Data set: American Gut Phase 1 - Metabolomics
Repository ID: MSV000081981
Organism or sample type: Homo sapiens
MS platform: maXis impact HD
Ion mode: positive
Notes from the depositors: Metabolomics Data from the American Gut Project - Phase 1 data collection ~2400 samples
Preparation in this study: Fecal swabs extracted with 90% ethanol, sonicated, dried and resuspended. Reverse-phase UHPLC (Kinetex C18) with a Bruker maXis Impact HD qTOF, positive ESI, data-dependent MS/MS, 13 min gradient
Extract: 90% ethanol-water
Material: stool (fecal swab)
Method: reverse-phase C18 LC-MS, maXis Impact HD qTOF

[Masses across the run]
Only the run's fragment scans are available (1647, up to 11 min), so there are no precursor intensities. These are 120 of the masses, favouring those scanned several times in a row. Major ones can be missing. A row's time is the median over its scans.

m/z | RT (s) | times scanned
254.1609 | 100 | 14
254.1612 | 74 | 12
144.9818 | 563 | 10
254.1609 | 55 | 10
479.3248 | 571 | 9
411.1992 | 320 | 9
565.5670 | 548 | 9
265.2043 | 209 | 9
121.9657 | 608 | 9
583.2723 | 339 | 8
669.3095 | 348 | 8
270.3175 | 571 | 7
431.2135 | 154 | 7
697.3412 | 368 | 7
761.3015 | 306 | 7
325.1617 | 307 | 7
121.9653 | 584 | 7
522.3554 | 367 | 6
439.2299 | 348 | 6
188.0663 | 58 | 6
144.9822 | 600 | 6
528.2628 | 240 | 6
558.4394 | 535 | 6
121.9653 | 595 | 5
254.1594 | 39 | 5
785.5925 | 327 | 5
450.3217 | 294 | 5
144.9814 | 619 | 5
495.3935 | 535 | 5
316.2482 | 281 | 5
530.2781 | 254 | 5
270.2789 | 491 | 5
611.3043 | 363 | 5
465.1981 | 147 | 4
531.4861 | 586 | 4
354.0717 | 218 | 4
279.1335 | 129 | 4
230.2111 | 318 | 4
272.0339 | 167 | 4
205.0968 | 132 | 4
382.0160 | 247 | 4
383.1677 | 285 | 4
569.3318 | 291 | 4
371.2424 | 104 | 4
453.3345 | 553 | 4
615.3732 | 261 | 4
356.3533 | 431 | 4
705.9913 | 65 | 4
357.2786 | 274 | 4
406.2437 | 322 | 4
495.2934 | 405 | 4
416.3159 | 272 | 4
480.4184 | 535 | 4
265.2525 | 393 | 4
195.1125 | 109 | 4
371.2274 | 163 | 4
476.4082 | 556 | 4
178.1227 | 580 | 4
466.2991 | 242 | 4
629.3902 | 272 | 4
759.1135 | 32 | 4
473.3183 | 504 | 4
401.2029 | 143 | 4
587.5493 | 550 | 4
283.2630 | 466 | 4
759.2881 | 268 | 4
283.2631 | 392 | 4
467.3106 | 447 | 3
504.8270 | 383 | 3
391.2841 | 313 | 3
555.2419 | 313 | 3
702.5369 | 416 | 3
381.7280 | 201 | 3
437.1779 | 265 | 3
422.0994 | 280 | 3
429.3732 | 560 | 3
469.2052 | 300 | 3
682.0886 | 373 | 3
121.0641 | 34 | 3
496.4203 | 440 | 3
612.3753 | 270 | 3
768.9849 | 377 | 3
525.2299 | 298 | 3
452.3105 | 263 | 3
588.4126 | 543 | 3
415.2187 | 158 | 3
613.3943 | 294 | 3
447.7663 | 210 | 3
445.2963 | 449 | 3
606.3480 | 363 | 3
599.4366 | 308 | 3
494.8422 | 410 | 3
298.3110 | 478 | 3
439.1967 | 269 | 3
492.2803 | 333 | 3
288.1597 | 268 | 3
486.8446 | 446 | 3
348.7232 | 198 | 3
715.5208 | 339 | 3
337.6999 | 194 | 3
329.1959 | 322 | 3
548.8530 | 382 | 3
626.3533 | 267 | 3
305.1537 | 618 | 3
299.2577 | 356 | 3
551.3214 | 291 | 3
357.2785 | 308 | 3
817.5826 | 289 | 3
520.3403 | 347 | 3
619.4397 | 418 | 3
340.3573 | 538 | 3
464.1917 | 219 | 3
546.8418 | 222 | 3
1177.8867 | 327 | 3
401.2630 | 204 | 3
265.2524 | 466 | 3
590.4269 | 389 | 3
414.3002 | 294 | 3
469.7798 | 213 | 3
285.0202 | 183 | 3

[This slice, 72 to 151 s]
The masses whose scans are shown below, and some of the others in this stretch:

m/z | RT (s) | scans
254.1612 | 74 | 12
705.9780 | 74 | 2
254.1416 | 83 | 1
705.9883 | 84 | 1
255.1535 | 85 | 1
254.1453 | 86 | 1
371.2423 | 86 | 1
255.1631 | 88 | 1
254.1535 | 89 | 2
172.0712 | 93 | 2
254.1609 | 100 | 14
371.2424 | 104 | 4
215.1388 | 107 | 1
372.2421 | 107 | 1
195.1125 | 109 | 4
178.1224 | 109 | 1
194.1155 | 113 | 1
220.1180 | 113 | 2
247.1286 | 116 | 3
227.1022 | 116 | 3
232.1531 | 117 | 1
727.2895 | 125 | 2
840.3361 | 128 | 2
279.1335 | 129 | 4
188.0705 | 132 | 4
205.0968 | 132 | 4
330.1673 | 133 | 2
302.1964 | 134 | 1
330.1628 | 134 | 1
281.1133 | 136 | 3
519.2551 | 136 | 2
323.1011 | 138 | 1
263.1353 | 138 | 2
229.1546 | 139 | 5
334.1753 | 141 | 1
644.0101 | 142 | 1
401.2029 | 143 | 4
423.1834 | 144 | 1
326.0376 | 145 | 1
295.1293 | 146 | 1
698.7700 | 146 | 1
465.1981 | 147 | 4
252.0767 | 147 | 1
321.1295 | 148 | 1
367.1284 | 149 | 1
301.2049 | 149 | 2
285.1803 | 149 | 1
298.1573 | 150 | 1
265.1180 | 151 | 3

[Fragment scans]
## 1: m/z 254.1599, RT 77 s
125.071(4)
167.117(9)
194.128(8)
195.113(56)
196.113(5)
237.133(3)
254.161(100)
Tentatively Verpacamide A, NC(N)=NCCCC1NC(=O)C2CCCN2C1=O or a related isomer (C11H19N5O2, [M+H]+). Estimated probability 0.60. Likely class: Carboxylic acids and derivatives.
Assigned peaks: 125.071 C6H9N2O+; 167.117 C9H15N2O+ loss of C2H5N3O; 194.128 C10H16N3O+ loss of CH4N2O; 195.113 C10H15N2O2+ loss of CH5N3; 237.133 C11H17N4O2+ loss of NH3; 254.161 C11H20N5O2+ precursor

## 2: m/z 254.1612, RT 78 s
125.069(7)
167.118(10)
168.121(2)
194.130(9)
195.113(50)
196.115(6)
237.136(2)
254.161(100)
C11H20N5O2+; most likely C11H19N5O2 as [M+H]+. No structure assigned. Estimated probability 0.91. Likely class: Carboxylic acids and derivatives. A better scan would help confirm this.
Assigned peaks: 167.118 C9H15N2O+ loss of C2H5N3O; 195.113 C10H15N2O2+ loss of CH5N3; 254.161 C11H20N5O2+ precursor
Chance of each structure for C11H19N5O2 [M+H]+: Verpacamide A, NC(N)=NCCCC1NC(=O)C2CCCN2C1=O: 0.46; none of these: 0.54

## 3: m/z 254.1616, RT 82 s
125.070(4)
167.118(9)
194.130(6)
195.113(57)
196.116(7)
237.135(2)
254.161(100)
Ion formula C11H20N5O2+; adduct and structure open. A better scan would help confirm this.

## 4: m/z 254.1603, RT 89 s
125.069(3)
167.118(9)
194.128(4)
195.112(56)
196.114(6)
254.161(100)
Tentatively Verpacamide A, NC(N)=NCCCC1NC(=O)C2CCCN2C1=O or a related isomer (C11H19N5O2, [M+H]+). Estimated probability 0.60. Likely class: Carboxylic acids and derivatives.
Assigned peaks: 167.118 C9H15N2O+ loss of C2H5N3O; 194.128 C10H16N3O+ loss of CH4N2O; 195.112 C10H15N2O2+ loss of CH5N3; 254.161 C11H20N5O2+ precursor

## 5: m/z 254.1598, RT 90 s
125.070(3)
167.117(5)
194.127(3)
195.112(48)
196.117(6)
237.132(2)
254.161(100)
Tentatively Verpacamide A, NC(N)=NCCCC1NC(=O)C2CCCN2C1=O or a related isomer (C11H19N5O2, [M+H]+). Estimated probability 0.59. Likely class: Carboxylic acids and derivatives.
Assigned peaks: 125.070 C6H9N2O+; 167.117 C9H15N2O+ loss of C2H5N3O; 194.127 C10H16N3O+ loss of CH4N2O; 195.112 C10H15N2O2+ loss of CH5N3; 254.161 C11H20N5O2+ precursor

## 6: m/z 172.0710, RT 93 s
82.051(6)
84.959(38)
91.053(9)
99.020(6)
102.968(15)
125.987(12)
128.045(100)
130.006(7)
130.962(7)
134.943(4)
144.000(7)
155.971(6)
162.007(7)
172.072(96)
Metronidazole, Cc1ncc([N+](=O)[O-])n1CCO; C6H9N3O3, [M+H]+. No standard was run. Estimated probability 0.95. Likely class: Azoles.
Assigned peaks: 128.045 C4H6N3O2+ loss of C2H4O; 172.072 C6H10N3O3+ precursor
Chance of each structure for C6H9N3O3 [M+H]+: Metronidazole, Cc1ncc([N+](=O)[O-])n1CCO: 0.95; none of these: 0.05

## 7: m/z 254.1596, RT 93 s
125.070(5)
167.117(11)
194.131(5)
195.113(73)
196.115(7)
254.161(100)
Tentatively Verpacamide A, NC(N)=NCCCC1NC(=O)C2CCCN2C1=O or a related isomer (C11H19N5O2, [M+H]+). Estimated probability 0.59. Likely class: Carboxylic acids and derivatives.
Assigned peaks: 125.070 C6H9N2O+; 167.117 C9H15N2O+ loss of C2H5N3O; 195.113 C10H15N2O2+ loss of CH5N3; 254.161 C11H20N5O2+ precursor

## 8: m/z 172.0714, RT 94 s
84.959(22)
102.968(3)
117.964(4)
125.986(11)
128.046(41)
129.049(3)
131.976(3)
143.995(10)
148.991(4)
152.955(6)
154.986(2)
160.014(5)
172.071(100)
Ion formula C6H10N3O3+; adduct and structure open. A better scan would help confirm this.

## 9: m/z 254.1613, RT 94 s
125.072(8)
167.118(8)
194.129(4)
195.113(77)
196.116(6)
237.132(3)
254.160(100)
Tentatively Verpacamide A, NC(N)=NCCCC1NC(=O)C2CCCN2C1=O or a related isomer (C11H19N5O2, [M+H]+). Estimated probability 0.59. Likely class: Carboxylic acids and derivatives.
Assigned peaks: 167.118 C9H15N2O+ loss of C2H5N3O; 195.113 C10H15N2O2+ loss of CH5N3; 254.160 C11H20N5O2+ precursor

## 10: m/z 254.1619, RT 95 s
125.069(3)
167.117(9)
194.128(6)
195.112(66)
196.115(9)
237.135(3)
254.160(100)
Tentatively Verpacamide A, NC(N)=NCCCC1NC(=O)C2CCCN2C1=O or a related isomer (C11H19N5O2, [M+H]+). Estimated probability 0.59. Likely class: Carboxylic acids and derivatives.
Assigned peaks: 167.117 C9H15N2O+ loss of C2H5N3O; 194.128 C10H16N3O+ loss of CH4N2O; 195.112 C10H15N2O2+ loss of CH5N3; 254.160 C11H20N5O2+ precursor

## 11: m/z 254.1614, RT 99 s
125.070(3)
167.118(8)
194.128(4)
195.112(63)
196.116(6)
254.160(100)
Tentatively Verpacamide A, NC(N)=NCCCC1NC(=O)C2CCCN2C1=O or a related isomer (C11H19N5O2, [M+H]+). Estimated probability 0.60. Likely class: Carboxylic acids and derivatives.
Assigned peaks: 125.070 C6H9N2O+; 167.118 C9H15N2O+ loss of C2H5N3O; 194.128 C10H16N3O+ loss of CH4N2O; 195.112 C10H15N2O2+ loss of CH5N3; 254.160 C11H20N5O2+ precursor

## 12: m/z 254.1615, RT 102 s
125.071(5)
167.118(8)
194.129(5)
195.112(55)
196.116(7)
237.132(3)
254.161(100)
Tentatively Verpacamide A, NC(N)=NCCCC1NC(=O)C2CCCN2C1=O or a related isomer (C11H19N5O2, [M+H]+). Estimated probability 0.60. Likely class: Carboxylic acids and derivatives.
Assigned peaks: 125.071 C6H9N2O+; 167.118 C9H15N2O+ loss of C2H5N3O; 195.112 C10H15N2O2+ loss of CH5N3; 254.161 C11H20N5O2+ precursor

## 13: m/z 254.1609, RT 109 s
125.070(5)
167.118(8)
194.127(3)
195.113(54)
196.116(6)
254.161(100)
Tentatively Verpacamide A, NC(N)=NCCCC1NC(=O)C2CCCN2C1=O or a related isomer (C11H19N5O2, [M+H]+). Estimated probability 0.59. Likely class: Carboxylic acids and derivatives.
Assigned peaks: 125.070 C6H9N2O+; 167.118 C9H15N2O+ loss of C2H5N3O; 194.127 C10H16N3O+ loss of CH4N2O; 195.113 C10H15N2O2+ loss of CH5N3; 254.161 C11H20N5O2+ precursor

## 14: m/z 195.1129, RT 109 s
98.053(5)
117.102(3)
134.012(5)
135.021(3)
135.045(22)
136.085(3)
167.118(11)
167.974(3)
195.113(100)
Best ion formula, uncertain: C10H15N2O2+. A better scan would help confirm this.

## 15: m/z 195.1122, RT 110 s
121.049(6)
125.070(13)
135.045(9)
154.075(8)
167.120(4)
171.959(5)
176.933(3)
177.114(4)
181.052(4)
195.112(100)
C10H15N2O2+; most likely C10H14N2O2 as [M+H]+. No structure assigned.

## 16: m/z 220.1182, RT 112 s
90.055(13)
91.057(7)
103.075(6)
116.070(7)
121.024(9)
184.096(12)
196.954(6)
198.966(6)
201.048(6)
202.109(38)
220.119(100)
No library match. Formula: undetermined. Losses from the precursor: 2 H2O to 184.096. Low-mass fragments fit 116.070 C5H10NO2+.

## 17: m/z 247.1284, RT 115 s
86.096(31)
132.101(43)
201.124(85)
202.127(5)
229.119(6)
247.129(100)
Ion formula C10H19N2O5+; adduct and structure open. A better scan would help confirm this.

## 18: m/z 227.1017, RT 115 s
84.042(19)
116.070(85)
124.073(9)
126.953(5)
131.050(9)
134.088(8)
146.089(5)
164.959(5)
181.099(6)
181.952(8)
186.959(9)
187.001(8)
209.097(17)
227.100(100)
Tentatively PyroGlu-Pro, O=C1CCC(C(=O)N2CCCC2C(=O)O)N1 or a related isomer (C10H14N2O4, [M+H]+). Estimated probability 0.51. Likely class: Carboxylic acids and derivatives. A better scan would help confirm this.
Assigned peaks: 116.070 C5H10NO2+; 227.100 C10H15N2O4+ precursor
Chance of each structure for C10H14N2O4 [M+H]+: PyroGlu-Pro, O=C1CCC(C(=O)N2CCCC2C(=O)O)N1: 0.16; CC1=NC(C(=O)N2CCCC2C(=O)O)CO1: 0.04; none of these: 0.80

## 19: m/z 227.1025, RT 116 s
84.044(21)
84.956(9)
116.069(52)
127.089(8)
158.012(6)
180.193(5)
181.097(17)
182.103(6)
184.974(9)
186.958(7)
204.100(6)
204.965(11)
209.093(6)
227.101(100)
Ion formula C10H15N2O4+; adduct and structure open. A better scan would help confirm this.

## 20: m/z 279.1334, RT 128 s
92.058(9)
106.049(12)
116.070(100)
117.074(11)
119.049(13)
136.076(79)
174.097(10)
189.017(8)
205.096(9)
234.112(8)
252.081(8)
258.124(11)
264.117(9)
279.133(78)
Tentatively tyrosyl-proline, NC(Cc1ccc(O)cc1)C(=O)N1CCCC1C(=O)O or a related isomer (C14H18N2O4, [M+H]+). Estimated probability 0.58. Likely class: Carboxylic acids and derivatives.
Assigned peaks: 106.049 C3H8NO3+; 116.070 C5H10NO2+; 119.049 C8H7O+; 136.076 C8H10NO+; 205.096 C11H13N2O2+ loss of C3H6O2; 234.112 C13H16NO3+ loss of CH3NO; 279.133 C14H19N2O4+ precursor
Chance of each structure for C14H18N2O4 [M+H]+: tyrosyl-proline, NC(Cc1ccc(O)cc1)C(=O)N1CCCC1C(=O)O: 0.45; none of these: 0.55

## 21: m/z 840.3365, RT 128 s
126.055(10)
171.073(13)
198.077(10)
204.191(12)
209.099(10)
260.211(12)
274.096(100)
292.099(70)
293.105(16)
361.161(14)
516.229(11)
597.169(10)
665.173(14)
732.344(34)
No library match. Formula: undetermined. Losses from the precursor: C12H20O10 to 516.229. Low-mass fragments fit 126.055 C6H8NO2+.

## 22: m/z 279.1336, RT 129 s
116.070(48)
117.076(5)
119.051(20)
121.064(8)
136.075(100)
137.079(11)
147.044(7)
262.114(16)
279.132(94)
Likely tyrosyl-proline, NC(Cc1ccc(O)cc1)C(=O)N1CCCC1C(=O)O or a close isomer (C14H18N2O4, [M+H]+). Estimated probability 0.81. Likely class: Carboxylic acids and derivatives. A better scan would help confirm this.
Assigned peaks: 116.070 C5H10NO2+; 121.064 C8H9O+; 136.075 C8H10NO+; 147.044 C9H7O2+; 279.132 C14H19N2O4+ precursor

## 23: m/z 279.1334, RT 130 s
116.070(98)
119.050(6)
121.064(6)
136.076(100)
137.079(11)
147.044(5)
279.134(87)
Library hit: tyrosyl-proline; C14H18N2O4; [M+H]+; NC(Cc1ccc(O)cc1)C(=O)N1CCCC1C(=O)O. Belongs to Organic acids and derivatives / Carboxylic acids and derivatives.
Assigned peaks: 116.070 C5H10NO2+ (piece *N1CCCC1C(=O)O); 119.050 C8H7O+; 121.064 C8H9O+; 136.076 C8H10NO+ tyrosine immonium; 147.044 C9H7O2+; 279.134 C14H19N2O4+ precursor

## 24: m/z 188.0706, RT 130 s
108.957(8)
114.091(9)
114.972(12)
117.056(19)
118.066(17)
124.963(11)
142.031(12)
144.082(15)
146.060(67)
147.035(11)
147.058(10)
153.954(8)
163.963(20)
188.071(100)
Ion formula C11H10NO2+; adduct and structure open.

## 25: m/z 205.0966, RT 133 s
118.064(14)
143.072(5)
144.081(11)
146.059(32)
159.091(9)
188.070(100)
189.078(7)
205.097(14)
Neutral formula C11H12N2O2 ([M+H]+); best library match Tryptophan, SMILES NC(Cc1c[nH]c2ccccc12)C(=O)O. The spectrum does not separate it from O=C(O)CNCc1c[nH]c2ccccc12. Compound class: Indoles and derivatives.
Assigned peaks: 118.064 C8H8N+ loss of C3H5NO2; 144.081 C10H10N+ loss of CH3NO2; 146.059 C9H8NO+ loss of C2H5NO; 159.091 C10H11N2+ loss of CH2O2; 188.070 C11H10NO2+ loss of NH3; 205.097 C11H13N2O2+ precursor

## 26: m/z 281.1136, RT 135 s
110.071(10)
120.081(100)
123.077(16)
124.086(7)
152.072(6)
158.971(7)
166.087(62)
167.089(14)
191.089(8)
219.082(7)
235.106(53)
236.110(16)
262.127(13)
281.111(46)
Ion formula C13H17N2O5+; adduct and structure open. A better scan would help confirm this.

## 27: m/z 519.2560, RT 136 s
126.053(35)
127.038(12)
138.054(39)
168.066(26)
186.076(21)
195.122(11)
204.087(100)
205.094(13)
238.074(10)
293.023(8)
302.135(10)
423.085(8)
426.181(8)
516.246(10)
Best ion formula, uncertain: C23H39N2O11+. A better scan would help confirm this.

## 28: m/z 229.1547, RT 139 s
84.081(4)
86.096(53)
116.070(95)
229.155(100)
C11H21N2O3+; most likely C11H20N2O3 as [M+H]+. No structure assigned. Estimated probability 0.93. Likely class: Carboxylic acids and derivatives. A better scan would help confirm this.
Assigned peaks: 84.081 C5H10N+; 86.096 C5H12N+; 116.070 C5H10NO2+; 229.155 C11H21N2O3+ precursor
Chance of each structure for C11H20N2O3 [M+H]+: H-Ile-Pro-OH, CCC(C)C(N)C(=O)N1CCCC1C(=O)O: 0.17; Leucylproline, CC(C)CC(N)C(=O)N1CCCC1C(=O)O: 0.13; none of these: 0.70

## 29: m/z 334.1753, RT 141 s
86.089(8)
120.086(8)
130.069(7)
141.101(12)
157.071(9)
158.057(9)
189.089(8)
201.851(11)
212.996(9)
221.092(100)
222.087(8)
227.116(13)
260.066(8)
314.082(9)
Best ion formula, uncertain: C17H24N3O4+. Estimated probability 0.53.
Assigned peaks: 141.101 C7H13N2O+; 221.092 C11H13N2O3+; 222.087 C10H12N3O3+

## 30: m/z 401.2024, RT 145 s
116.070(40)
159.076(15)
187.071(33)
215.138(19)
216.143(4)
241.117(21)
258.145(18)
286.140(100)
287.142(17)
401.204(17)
C17H29N4O7+; most likely C17H28N4O7 as [M+H]+. No structure assigned. Estimated probability 0.94. Likely class: Carboxylic acids and derivatives.
Assigned peaks: 116.070 C5H10NO2+; 159.076 C6H11N2O3+; 187.071 C7H11N2O4+; 215.138 C10H19N2O3+; 241.117 C11H17N2O4+; 401.204 C17H29N4O7+ precursor

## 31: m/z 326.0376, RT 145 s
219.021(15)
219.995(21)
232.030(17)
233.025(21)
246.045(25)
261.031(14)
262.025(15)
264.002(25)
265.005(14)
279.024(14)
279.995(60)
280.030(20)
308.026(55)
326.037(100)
[M+H]+ of C11H11N5O3S2, probably Urothion, CSc1c(C(O)CO)sc2nc3nc(N)[nH]c(=O)c3nc12. Estimated probability 0.73.
Assigned peaks: 219.021 C10H7N2O2S+; 233.025 C10H7N3O2S+•; 261.031 C10H7N5O2S+•; 279.024 C10H9N5OS2+•; 279.995 C9H6N5O2S2+ loss of C2H6O; 280.030 C10H10N5OS2+ loss of CH2O2; 308.026 C11H10N5O2S2+ loss of H2O; 326.037 C11H12N5O3S2+ precursor
Chance of each structure for C11H11N5O3S2 [M+H]+: Urothion, CSc1c(C(O)CO)sc2nc3nc(N)[nH]c(=O)c3nc12: 0.73; none of these: 0.27

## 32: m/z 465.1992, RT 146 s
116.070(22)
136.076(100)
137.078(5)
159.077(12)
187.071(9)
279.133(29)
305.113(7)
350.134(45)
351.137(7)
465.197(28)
C21H29N4O8+; most likely C21H28N4O8 as [M+H]+. No structure assigned. Estimated probability 0.95.
Assigned peaks: 116.070 C5H10NO2+; 136.076 C8H10NO+; 187.071 C7H11N2O4+; 279.133 C14H19N2O4+; 305.113 C15H17N2O5+; 350.134 C16H20N3O6+; 465.197 C21H29N4O8+ precursor

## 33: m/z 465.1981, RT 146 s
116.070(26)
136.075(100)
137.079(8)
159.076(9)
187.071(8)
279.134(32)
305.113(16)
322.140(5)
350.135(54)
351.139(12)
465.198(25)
C21H29N4O8+; most likely C21H28N4O8 as [M+H]+. No structure assigned. Estimated probability 0.95.
Assigned peaks: 116.070 C5H10NO2+; 136.075 C8H10NO+; 159.076 C6H11N2O3+; 187.071 C7H11N2O4+; 279.134 C14H19N2O4+; 305.113 C18H15N3O2+•; 465.198 C21H29N4O8+ precursor

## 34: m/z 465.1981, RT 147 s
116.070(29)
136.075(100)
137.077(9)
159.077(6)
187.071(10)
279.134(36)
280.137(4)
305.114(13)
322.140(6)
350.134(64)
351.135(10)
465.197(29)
C21H29N4O8+; most likely C21H28N4O8 as [M+H]+. No structure assigned. Estimated probability 0.94.
Assigned peaks: 116.070 C5H10NO2+; 136.075 C8H10NO+; 159.077 C6H11N2O3+; 187.071 C7H11N2O4+; 279.134 C14H19N2O4+; 305.114 C18H15N3O2+•; 465.197 C21H29N4O8+ precursor

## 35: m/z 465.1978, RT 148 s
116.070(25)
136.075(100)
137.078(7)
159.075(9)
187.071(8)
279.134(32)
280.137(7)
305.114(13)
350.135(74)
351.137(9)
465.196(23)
C21H29N4O8+; most likely C21H28N4O8 as [M+H]+. No structure assigned. Estimated probability 0.94.
Assigned peaks: 116.070 C5H10NO2+; 136.075 C8H10NO+; 159.075 C6H11N2O3+; 187.071 C7H11N2O4+; 279.134 C14H19N2O4+; 305.114 C18H15N3O2+•; 465.196 C21H29N4O8+ precursor

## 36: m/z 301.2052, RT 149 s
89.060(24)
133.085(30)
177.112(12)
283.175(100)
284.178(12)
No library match. Formula: undetermined. Low-mass fragments fit 89.060 C4H9O2+. Often a marker: 89.060 (polyethylene glycol unit); isomers are possible.

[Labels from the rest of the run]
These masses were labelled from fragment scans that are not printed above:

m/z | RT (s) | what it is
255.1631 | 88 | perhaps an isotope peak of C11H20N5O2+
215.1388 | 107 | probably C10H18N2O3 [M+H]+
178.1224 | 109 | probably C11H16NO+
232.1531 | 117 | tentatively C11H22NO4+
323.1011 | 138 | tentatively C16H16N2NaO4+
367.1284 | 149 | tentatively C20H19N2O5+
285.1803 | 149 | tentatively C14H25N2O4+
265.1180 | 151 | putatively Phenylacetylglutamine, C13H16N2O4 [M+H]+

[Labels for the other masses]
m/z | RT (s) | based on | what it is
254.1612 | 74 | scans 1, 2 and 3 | tentatively Verpacamide A or an isomer, C11H19N5O2 [M+H]+
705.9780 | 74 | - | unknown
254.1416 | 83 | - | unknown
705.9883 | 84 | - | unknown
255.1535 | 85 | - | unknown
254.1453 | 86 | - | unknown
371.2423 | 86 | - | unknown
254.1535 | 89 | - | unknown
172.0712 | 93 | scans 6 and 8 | Metronidazole, C6H9N3O3 [M+H]+
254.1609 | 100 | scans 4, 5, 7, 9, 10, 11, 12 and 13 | tentatively Verpacamide A or an isomer, C11H19N5O2 [M+H]+
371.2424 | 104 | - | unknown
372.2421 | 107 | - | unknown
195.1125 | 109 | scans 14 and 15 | probably C10H14N2O2 [M+H]+
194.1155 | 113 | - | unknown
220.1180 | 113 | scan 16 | unknown
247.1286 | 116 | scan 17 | probably C10H19N2O5+
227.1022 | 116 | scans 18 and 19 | tentatively PyroGlu-Pro or an isomer, C10H14N2O4 [M+H]+
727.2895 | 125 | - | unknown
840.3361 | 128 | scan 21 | unknown
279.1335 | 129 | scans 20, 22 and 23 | likely tyrosyl-proline or an isomer, C14H18N2O4 [M+H]+
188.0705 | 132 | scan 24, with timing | probably [M+H-NH3]+ of the molecule that gives 205.0968 (putatively Tryptophan or an isomer)
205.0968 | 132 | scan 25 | putatively Tryptophan or an isomer, C11H12N2O2 [M+H]+
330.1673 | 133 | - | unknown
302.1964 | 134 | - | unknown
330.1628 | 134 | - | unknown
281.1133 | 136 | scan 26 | probably C13H17N2O5+
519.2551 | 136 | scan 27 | tentatively C23H39N2O11+
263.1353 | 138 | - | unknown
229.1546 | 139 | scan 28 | probably C11H20N2O3 [M+H]+
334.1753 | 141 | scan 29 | tentatively C17H24N3O4+
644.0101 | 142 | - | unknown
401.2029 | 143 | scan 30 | probably C17H28N4O7 [M+H]+
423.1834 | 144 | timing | probably [M+Na]+ of the molecule that gives 401.2029 (C17H28N4O7)
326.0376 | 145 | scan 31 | likely Urothion, C11H11N5O3S2 [M+H]+
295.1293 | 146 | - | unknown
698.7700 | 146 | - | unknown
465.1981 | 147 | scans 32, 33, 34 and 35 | probably C21H28N4O8 [M+H]+
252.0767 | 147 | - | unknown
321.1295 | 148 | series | probably an ethoxylated polymer, one of a series with steps of C2H4O
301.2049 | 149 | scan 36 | unknown
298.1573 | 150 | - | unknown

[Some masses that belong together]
- At 132 s, 2 masses probably come from one molecule, putatively Tryptophan or an isomer (C11H12N2O2): 205.0968 [M+H]+ and 188.0705 [M+H-NH3]+.
- At 143 s, 2 masses probably come from one molecule, C17H28N4O7: 401.2029 [M+H]+ and 423.1834 [M+Na]+.